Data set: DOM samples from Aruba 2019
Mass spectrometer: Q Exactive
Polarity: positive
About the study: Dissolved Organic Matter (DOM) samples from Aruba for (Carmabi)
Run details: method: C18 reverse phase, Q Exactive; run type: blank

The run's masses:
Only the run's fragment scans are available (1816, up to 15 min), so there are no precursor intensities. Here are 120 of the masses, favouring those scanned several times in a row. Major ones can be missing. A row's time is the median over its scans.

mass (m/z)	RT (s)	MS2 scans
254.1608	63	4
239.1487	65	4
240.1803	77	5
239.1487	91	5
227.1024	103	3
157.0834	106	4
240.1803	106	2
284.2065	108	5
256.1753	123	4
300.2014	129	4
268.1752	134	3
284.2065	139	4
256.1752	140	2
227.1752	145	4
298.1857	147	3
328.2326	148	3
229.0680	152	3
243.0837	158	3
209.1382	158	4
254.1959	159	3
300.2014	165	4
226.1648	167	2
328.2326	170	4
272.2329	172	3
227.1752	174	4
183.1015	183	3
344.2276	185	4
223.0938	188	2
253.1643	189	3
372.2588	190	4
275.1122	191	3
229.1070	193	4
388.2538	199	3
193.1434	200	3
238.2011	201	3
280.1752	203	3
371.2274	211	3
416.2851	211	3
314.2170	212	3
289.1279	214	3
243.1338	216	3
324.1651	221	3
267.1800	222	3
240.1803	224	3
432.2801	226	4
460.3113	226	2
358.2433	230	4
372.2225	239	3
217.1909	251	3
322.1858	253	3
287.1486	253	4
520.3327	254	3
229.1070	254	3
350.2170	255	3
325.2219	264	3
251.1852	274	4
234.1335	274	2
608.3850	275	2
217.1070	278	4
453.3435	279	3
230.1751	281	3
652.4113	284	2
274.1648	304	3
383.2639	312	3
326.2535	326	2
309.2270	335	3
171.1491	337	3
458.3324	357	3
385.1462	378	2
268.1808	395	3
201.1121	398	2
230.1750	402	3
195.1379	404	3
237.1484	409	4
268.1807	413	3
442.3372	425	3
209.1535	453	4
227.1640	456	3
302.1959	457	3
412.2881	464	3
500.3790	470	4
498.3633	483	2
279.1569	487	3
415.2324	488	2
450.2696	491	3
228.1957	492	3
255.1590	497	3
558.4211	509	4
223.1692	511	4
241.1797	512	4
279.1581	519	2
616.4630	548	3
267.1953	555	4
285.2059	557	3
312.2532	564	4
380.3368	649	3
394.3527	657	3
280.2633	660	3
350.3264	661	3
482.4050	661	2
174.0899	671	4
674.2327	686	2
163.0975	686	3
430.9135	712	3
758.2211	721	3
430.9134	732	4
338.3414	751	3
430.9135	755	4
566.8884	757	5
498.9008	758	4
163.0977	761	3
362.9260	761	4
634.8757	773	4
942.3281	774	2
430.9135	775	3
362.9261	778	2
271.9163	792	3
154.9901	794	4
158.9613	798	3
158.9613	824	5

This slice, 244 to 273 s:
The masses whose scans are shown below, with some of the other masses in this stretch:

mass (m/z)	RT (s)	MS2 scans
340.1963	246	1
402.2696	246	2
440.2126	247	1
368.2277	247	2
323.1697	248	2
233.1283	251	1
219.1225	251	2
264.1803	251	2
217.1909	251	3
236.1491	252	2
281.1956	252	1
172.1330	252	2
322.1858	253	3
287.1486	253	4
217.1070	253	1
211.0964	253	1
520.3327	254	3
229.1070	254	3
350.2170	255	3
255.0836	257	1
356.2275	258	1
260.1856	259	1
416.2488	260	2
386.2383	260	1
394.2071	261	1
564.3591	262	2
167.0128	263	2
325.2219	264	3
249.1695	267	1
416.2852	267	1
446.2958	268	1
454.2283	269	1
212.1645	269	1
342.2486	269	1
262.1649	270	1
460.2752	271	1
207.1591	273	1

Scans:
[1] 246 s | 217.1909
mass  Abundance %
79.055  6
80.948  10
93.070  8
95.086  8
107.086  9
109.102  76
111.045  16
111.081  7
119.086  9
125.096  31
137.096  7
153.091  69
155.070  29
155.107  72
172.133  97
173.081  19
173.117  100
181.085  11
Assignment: The ion at 109.102 would be the monomer if this is a proton-bound dimer. Neutral losses: C2H7N to 172.133. Fragments with one fitting formula: 172.133 C9H18NO2+. Formula: undetermined. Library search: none.

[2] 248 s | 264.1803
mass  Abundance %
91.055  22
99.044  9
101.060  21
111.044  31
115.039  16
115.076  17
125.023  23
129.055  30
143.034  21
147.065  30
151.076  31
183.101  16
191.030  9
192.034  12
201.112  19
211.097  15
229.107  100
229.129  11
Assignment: Fragments with one fitting formula: 115.076 C6H11O2+, 101.060 C5H9O2+, 91.055 C7H7+. Possible markers: 91.055 (benzyl or tropylium). Formula: undetermined. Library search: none.

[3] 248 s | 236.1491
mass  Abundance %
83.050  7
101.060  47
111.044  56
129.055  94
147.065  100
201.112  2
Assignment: Composition C10H22NO5+; not identified further.
Peak assignments:
m/z 147.065 C6H11O4+
m/z 129.055 C6H9O3+
m/z 111.044 C6H7O2+
m/z 101.060 C5H9O2+
m/z 83.050 C5H7O+

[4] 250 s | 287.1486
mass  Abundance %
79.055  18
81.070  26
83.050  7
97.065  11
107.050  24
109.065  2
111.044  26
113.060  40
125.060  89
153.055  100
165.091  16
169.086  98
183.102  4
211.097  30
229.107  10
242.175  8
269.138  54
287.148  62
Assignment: Composition C14H23O6+; not identified further. May be an in-source fragment.
Peak assignments:
m/z 287.148 C14H23O6+ (precursor)
m/z 269.138 C14H21O5+
m/z 229.107 C11H17O5+
m/z 211.097 C11H15O4+
m/z 183.102 C10H15O3+
m/z 169.086 C9H13O3+
m/z 165.091 C10H13O2+
m/z 153.055 C8H9O3+
m/z 125.060 C7H9O2+
m/z 113.060 C6H9O2+
m/z 111.044 C6H7O2+
m/z 107.050 C7H7O+
m/z 97.065 C6H9O+
m/z 83.050 C5H7O+
m/z 81.070 C6H9+
m/z 79.055 C6H7+

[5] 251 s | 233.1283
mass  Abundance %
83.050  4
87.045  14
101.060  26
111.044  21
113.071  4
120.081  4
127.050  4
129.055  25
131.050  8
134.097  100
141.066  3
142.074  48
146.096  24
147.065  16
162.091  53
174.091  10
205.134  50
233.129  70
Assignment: Ion C13H17N2O2+, likely [M+H]+ of C13H16N2O2; structure open.
Candidates for C13H16N2O2 [M+H]+, with the chance of each:
6-benzyl-1,3-dimethylpiperazine-2,5-dione, CC1NC(=O)C(Cc2ccccc2)N(C)C1=O 38%
3-benzyl-1,6-dimethylpiperazine-2,5-dione, CC1C(=O)NC(Cc2ccccc2)C(=O)N1C 4%
not listed 58%
Peak assignments:
m/z 233.129 C13H17N2O2+ (precursor)
m/z 205.134 C12H17N2O+
m/z 174.091 C11H12NO+
m/z 162.091 C10H12NO+
m/z 146.096 C10H12N+
m/z 134.097 C9H12N+
m/z 131.050 C9H7O+
m/z 111.044 C6H7O2+
m/z 101.060 C5H9O2+
m/z 87.045 C4H7O2+
m/z 83.050 C5H7O+

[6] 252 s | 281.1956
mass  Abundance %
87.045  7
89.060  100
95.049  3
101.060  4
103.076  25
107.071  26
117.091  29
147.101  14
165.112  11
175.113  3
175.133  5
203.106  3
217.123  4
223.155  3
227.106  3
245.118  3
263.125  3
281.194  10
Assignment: Ion C13H29O6+, likely [M+H]+ of C13H28O6; structure open. Likely class: Organooxygen compounds.
Peak assignments:
m/z 281.194 C13H29O6+ (precursor)
m/z 175.133 C9H19O3+
m/z 165.112 C7H17O4+
m/z 147.101 C7H15O3+
m/z 117.091 C6H13O2+
m/z 107.071 C4H11O3+
m/z 103.076 C5H11O2+
m/z 101.060 C5H9O2+
m/z 89.060 C4H9O2+
m/z 87.045 C4H7O2+

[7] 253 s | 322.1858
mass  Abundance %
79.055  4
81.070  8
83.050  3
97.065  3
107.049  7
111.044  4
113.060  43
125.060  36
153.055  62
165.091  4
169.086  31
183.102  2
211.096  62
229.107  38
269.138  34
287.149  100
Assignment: Ion C14H28NO7+, likely [M+NH4]+ of C14H24O7; structure open.
Peak assignments:
m/z 287.149 C14H23O6+
m/z 269.138 C14H21O5+
m/z 229.107 C11H17O5+
m/z 211.096 C11H15O4+
m/z 169.086 C9H13O3+
m/z 165.091 C10H13O2+
m/z 153.055 C8H9O3+
m/z 125.060 C7H9O2+
m/z 113.060 C6H9O2+
m/z 111.044 C6H7O2+
m/z 107.049 C7H7O+
m/z 81.070 C6H9+

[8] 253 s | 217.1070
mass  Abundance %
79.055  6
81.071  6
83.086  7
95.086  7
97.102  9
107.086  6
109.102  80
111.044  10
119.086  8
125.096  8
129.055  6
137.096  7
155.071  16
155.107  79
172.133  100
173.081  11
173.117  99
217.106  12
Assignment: Ion C10H17O5+, likely [M+H]+ of C10H16O5; structure open.
Candidates for C10H16O5 [M+H]+, with the chance of each:
6-[(E)-4-hydroxybut-2-enoxy]-6-oxohexanoic acid, O=C(O)CCCCC(=O)OCC=CCO 12%
not listed 88%
Peak assignments:
m/z 217.106 C10H17O5+ (precursor)
m/z 173.117 C9H17O3+
m/z 173.081 C8H13O4+
m/z 155.107 C9H15O2+
m/z 155.071 C8H11O3+
m/z 137.096 C9H13O+
m/z 129.055 C6H9O3+
m/z 125.096 C8H13O+
m/z 119.086 C9H11+
m/z 111.044 C6H7O2+
m/z 109.102 C8H13+
m/z 107.086 C8H11+
m/z 97.102 C7H13+
m/z 95.086 C7H11+
m/z 83.086 C6H11+
m/z 81.071 C6H9+
m/z 79.055 C6H7+

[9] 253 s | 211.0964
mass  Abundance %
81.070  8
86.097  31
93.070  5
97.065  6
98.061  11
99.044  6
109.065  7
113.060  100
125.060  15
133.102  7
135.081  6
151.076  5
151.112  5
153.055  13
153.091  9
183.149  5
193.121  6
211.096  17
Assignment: Fragments with one fitting formula: 153.055 C8H9O3+, 135.081 C9H11O+, 133.102 C10H13+, 125.060 C7H9O2+, 113.060 C6H9O2+, 109.065 C7H9O+, 99.044 C5H7O2+, 97.065 C6H9O+, 93.070 C7H9+, 81.070 C6H9+. Formula: undetermined. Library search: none.

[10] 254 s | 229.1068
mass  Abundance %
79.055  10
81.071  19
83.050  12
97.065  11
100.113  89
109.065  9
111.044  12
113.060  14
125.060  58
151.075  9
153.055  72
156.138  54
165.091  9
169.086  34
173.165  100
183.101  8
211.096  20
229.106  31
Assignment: Composition C11H17O5+; not identified further.

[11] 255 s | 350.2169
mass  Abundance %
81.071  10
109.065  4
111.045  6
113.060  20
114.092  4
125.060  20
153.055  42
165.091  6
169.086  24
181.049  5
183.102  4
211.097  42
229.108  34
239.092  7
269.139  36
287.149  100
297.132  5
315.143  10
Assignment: Best ion formula, uncertain: C16H32NO7+. Another ion of the same compound would help confirm this.
Peak assignments:
m/z 287.149 C14H23O6+
m/z 269.139 C14H21O5+
m/z 183.102 C10H15O3+
m/z 181.049 C9H9O4+
m/z 169.086 C9H13O3+
m/z 165.091 C10H13O2+
m/z 153.055 C8H9O3+
m/z 125.060 C7H9O2+
m/z 113.060 C6H9O2+
m/z 111.045 C6H7O2+
m/z 109.065 C7H9O+
m/z 81.071 C6H9+

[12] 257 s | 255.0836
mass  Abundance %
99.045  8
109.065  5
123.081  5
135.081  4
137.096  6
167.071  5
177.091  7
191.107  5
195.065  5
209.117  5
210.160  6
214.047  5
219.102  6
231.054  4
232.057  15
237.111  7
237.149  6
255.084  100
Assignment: Best ion formula, uncertain: C10H16NaO6+. This spectrum alone may not be enough to confirm it.

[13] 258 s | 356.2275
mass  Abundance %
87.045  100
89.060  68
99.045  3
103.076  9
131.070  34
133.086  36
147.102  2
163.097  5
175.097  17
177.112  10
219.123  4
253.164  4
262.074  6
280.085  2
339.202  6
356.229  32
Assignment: Ion C15H34NO8+, likely [M+NH4]+ of C15H30O8; structure open.
Candidates for C15H30O8 [M+NH4]+, with the chance of each:
COCCOCCOCCOCCOCCOCCC(=O)OC 40%
COCCOCCOCCOCCOCCOCCOCC=O 4%
not listed 56%
Peak assignments:
m/z 356.229 C15H34NO8+ (precursor)
m/z 339.202 C15H31O8+
m/z 177.112 C8H17O4+
m/z 175.097 C8H15O4+
m/z 163.097 C7H15O4+
m/z 133.086 C6H13O3+
m/z 131.070 C6H11O3+
m/z 103.076 C5H11O2+
m/z 89.060 C4H9O2+
m/z 87.045 C4H7O2+

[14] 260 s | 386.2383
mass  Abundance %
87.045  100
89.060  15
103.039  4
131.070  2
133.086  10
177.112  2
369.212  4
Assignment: Ion C16H36NO9+, likely [M+NH4]+ of C16H32O9; structure open.
Candidates for C16H32O9 [M+NH4]+, with the chance of each:
CC(=O)OCCOCCOCCOCCOCCOCCOCCO (in silico) 7%
COC(=O)CCOCCOCCOCCOCCOCCOCCO 3%
not listed 90%
Peak assignments:
m/z 133.086 C6H13O3+
m/z 89.060 C4H9O2+
m/z 87.045 C4H7O2+

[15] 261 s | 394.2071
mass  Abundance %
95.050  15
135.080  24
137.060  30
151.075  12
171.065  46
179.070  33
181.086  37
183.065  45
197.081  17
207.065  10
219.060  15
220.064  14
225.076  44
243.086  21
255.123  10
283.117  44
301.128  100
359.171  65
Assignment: Neutral losses: H2O + NH3 to 359.171. Fragments with one fitting formula: 135.080 C9H11O+, 95.050 C6H7O+. Formula: undetermined. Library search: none.

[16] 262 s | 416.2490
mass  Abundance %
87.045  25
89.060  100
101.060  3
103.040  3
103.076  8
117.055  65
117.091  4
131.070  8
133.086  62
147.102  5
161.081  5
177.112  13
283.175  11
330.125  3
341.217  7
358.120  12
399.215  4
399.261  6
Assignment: Ion C17H38NO10+, likely [M+NH4]+ of C17H34O10; structure open.
Candidates for C17H34O10 [M+NH4]+, with the chance of each:
COC(=O)COCCOCCOCCOCCOCCOCCOCCO 23%
O=C(O)CCOCCOCCOCCOCCOCCOCCOCCO 20%
not listed 57%
Peak assignments:
m/z 341.217 C15H33O8+
m/z 283.175 C12H27O7+
m/z 177.112 C8H17O4+
m/z 161.081 C7H13O4+
m/z 147.102 C7H15O3+
m/z 133.086 C6H13O3+
m/z 131.070 C6H11O3+
m/z 117.091 C6H13O2+
m/z 117.055 C5H9O3+
m/z 103.076 C5H11O2+
m/z 89.060 C4H9O2+
m/z 87.045 C4H7O2+

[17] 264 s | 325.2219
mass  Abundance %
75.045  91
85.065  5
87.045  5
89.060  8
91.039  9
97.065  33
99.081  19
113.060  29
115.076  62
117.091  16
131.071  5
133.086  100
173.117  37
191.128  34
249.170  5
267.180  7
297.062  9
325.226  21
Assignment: Ion C15H33O7+, likely [M+H]+ of C15H32O7; structure open.
Candidates for C15H32O7 [M+H]+, with the chance of each:
CC(O)COCC(COCC(C)OCC(C)O)OCC(C)O 12%
CC(O)COC(C)COCC(O)COC(C)COC(C)CO 5%
not listed 83%
Peak assignments:
m/z 325.226 C15H33O7+ (precursor)
m/z 267.180 C12H27O6+
m/z 249.170 C12H25O5+
m/z 191.128 C9H19O4+
m/z 173.117 C9H17O3+
m/z 133.086 C6H13O3+
m/z 131.071 C6H11O3+
m/z 117.091 C6H13O2+
m/z 115.076 C6H11O2+
m/z 113.060 C6H9O2+
m/z 99.081 C6H11O+
m/z 97.065 C6H9O+
m/z 91.039 C3H7O3+
m/z 89.060 C4H9O2+
m/z 87.045 C4H7O2+
m/z 85.065 C5H9O+
m/z 75.045 C3H7O2+

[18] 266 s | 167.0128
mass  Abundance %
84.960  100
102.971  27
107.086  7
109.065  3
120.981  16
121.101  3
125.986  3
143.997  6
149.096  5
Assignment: Likely inorganic or metal-containing ion.

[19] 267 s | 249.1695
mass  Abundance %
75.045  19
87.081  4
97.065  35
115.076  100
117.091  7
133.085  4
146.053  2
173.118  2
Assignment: Ion C12H25O5+, likely [M+H]+ of C12H24O5; structure open.
Peak assignments:
m/z 117.091 C6H13O2+
m/z 115.076 C6H11O2+
m/z 97.065 C6H9O+
m/z 75.045 C3H7O2+

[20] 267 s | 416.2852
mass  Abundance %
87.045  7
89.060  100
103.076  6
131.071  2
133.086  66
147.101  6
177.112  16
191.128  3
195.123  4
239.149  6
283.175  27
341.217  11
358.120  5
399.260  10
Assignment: Ion C18H42NO9+, likely [M+NH4]+ of C18H38O9; structure open. Likely class: Organooxygen compounds.
Candidates for C18H38O9 [M+NH4]+, with the chance of each:
3,6,9,12,15,18,21,24-octaoxahexacosan-1-ol, CCOCCOCCOCCOCCOCCOCCOCCOCCO 23%
not listed 77%
Peak assignments:
m/z 399.260 C18H39O9+
m/z 341.217 C15H33O8+
m/z 283.175 C12H27O7+
m/z 239.149 C10H23O6+
m/z 177.112 C8H17O4+
m/z 147.101 C7H15O3+
m/z 133.086 C6H13O3+
m/z 103.076 C5H11O2+
m/z 89.060 C4H9O2+
m/z 87.045 C4H7O2+

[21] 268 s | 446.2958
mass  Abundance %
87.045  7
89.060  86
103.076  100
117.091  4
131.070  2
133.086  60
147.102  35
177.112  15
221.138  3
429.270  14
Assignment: Ion C19H44NO10+, likely [M+NH4]+ of C19H40O10; structure open.
Candidates for C19H40O10 [M+NH4]+, with the chance of each:
nonaethylene glycol monomethyl ether, COCCOCCOCCOCCOCCOCCOCCOCCOCCO 50%
not listed 50%
Peak assignments:
m/z 429.270 C19H41O10+
m/z 177.112 C8H17O4+
m/z 147.102 C7H15O3+
m/z 133.086 C6H13O3+
m/z 103.076 C5H11O2+
m/z 89.060 C4H9O2+
m/z 87.045 C4H7O2+

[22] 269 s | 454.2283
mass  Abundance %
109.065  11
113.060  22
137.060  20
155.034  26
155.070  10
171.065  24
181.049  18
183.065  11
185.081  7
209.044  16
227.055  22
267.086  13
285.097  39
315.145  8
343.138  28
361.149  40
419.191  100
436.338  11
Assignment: Neutral losses: H2O + NH3 to 419.191. Fragments with one fitting formula: 113.060 C6H9O2+, 109.065 C7H9O+. Formula: undetermined. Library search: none.

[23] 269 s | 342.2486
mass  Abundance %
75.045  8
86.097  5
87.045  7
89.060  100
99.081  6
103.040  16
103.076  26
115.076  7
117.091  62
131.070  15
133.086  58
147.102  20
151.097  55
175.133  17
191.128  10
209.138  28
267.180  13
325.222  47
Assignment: Ion C15H36NO7+, likely [M+NH4]+ of C15H32O7; structure open.
Peak assignments:
m/z 325.222 C15H33O7+
m/z 209.138 C9H21O5+
m/z 175.133 C9H19O3+
m/z 151.097 C6H15O4+
m/z 147.102 C7H15O3+
m/z 133.086 C6H13O3+
m/z 131.070 C6H11O3+
m/z 117.091 C6H13O2+
m/z 115.076 C6H11O2+
m/z 103.076 C5H11O2+
m/z 103.040 C4H7O3+
m/z 99.081 C6H11O+
m/z 89.060 C4H9O2+
m/z 87.045 C4H7O2+
m/z 75.045 C3H7O2+

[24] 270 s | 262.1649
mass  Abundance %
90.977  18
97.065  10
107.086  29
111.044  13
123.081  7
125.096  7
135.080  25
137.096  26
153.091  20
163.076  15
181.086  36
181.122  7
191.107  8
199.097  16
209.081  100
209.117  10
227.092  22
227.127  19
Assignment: Ion C12H24NO5+, likely [M+NH4]+ of C12H20O5; structure open.
Peak assignments:
m/z 209.117 C12H17O3+
m/z 199.097 C10H15O4+
m/z 191.107 C12H15O2+
m/z 181.122 C11H17O2+
m/z 181.086 C10H13O3+
m/z 163.076 C10H11O2+
m/z 153.091 C9H13O2+
m/z 137.096 C9H13O+
m/z 135.080 C9H11O+
m/z 125.096 C8H13O+
m/z 123.081 C8H11O+
m/z 111.044 C6H7O2+
m/z 107.086 C8H11+
m/z 97.065 C6H9O+

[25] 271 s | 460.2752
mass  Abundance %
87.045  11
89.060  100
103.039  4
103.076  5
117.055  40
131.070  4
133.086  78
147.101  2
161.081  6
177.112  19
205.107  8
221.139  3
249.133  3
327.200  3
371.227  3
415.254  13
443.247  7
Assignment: [M+NH4]+ of C19H38O11, probably COC(=O)COCCOCCOCCOCCOCCOCCOCCOCCO.
Candidates for C19H38O11 [M+NH4]+, with the chance of each:
COC(=O)COCCOCCOCCOCCOCCOCCOCCOCCO 71%
O=C(O)CCOCCOCCOCCOCCOCCOCCOCCOCCO 5%
not listed 24%
Peak assignments:
m/z 415.254 C18H39O10+
m/z 205.107 C9H17O5+
m/z 177.112 C8H17O4+ from *CCOCCOCCOCCO
m/z 161.081 C7H13O4+
m/z 133.086 C6H13O3+ from *CCOCCOCCO
m/z 131.070 C6H11O3+
m/z 117.055 C5H9O3+
m/z 103.076 C5H11O2+
m/z 103.039 C4H7O3+
m/z 89.060 C4H9O2+ from *CCOCCO
m/z 87.045 C4H7O2+

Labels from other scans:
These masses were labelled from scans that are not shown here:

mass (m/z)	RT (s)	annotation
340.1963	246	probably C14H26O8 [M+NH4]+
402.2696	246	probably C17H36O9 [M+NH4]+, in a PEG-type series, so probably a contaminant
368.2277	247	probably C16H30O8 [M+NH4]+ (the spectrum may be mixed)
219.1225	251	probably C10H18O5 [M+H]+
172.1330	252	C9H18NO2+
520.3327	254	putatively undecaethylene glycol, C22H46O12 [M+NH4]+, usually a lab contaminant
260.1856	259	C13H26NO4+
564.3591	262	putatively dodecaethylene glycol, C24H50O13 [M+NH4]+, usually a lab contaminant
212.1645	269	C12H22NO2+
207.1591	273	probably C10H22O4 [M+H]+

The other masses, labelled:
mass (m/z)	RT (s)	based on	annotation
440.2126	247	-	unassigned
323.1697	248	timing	probably [M+H]+ of the molecule that gives 340.1963 (C14H26O8)
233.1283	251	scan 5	probably C13H16N2O2 [M+H]+
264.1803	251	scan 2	unassigned
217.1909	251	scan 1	unassigned
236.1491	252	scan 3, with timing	probably [M+NH4]+ of the molecule that gives 219.1225 (C10H18O5)
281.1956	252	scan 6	probably C13H28O6 [M+H]+
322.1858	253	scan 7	probably C14H24O7 [M+NH4]+
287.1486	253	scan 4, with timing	probably [M+H-H2O]+ of the molecule that gives 322.1858 (C14H24O7)
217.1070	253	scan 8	probably C10H16O5 [M+H]+
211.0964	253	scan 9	unassigned
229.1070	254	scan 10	probably C11H17O5+
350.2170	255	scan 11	tentatively C16H32NO7+
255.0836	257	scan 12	tentatively C10H16NaO6+
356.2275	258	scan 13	probably C15H30O8 [M+NH4]+
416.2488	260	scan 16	probably C17H34O10 [M+NH4]+, in a PEG-type series, so probably a contaminant
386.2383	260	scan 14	probably C16H32O9 [M+NH4]+
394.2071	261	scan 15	unassigned
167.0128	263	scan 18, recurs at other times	probably an inorganic or metal-containing ion (perhaps background, or a peak's tail)
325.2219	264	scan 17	probably C15H32O7 [M+H]+
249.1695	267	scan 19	probably C12H24O5 [M+H]+
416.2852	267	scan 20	probably C18H38O9 [M+NH4]+
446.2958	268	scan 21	probably C19H40O10 [M+NH4]+, in a PEG-type series, so probably a contaminant
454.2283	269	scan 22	unassigned
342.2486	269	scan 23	probably C15H32O7 [M+NH4]+
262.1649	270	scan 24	probably C12H20O5 [M+NH4]+
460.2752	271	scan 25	likely COC(=O)COCCOCCOCCOCCOCCOCCOCCOCCO, C19H38O11 [M+NH4]+, usually a lab contaminant

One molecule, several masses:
- At 246 s, 2 masses probably come from one molecule, C14H26O8: 340.1963 [M+NH4]+ and 323.1697 [M+H]+.
- At 251 s, 2 masses probably come from one molecule, C10H18O5: 219.1225 [M+H]+ and 236.1491 [M+NH4]+.
- At 253 s, 2 masses probably come from one molecule, C14H24O7: 322.1858 [M+NH4]+ and 287.1486 [M+H-H2O]+.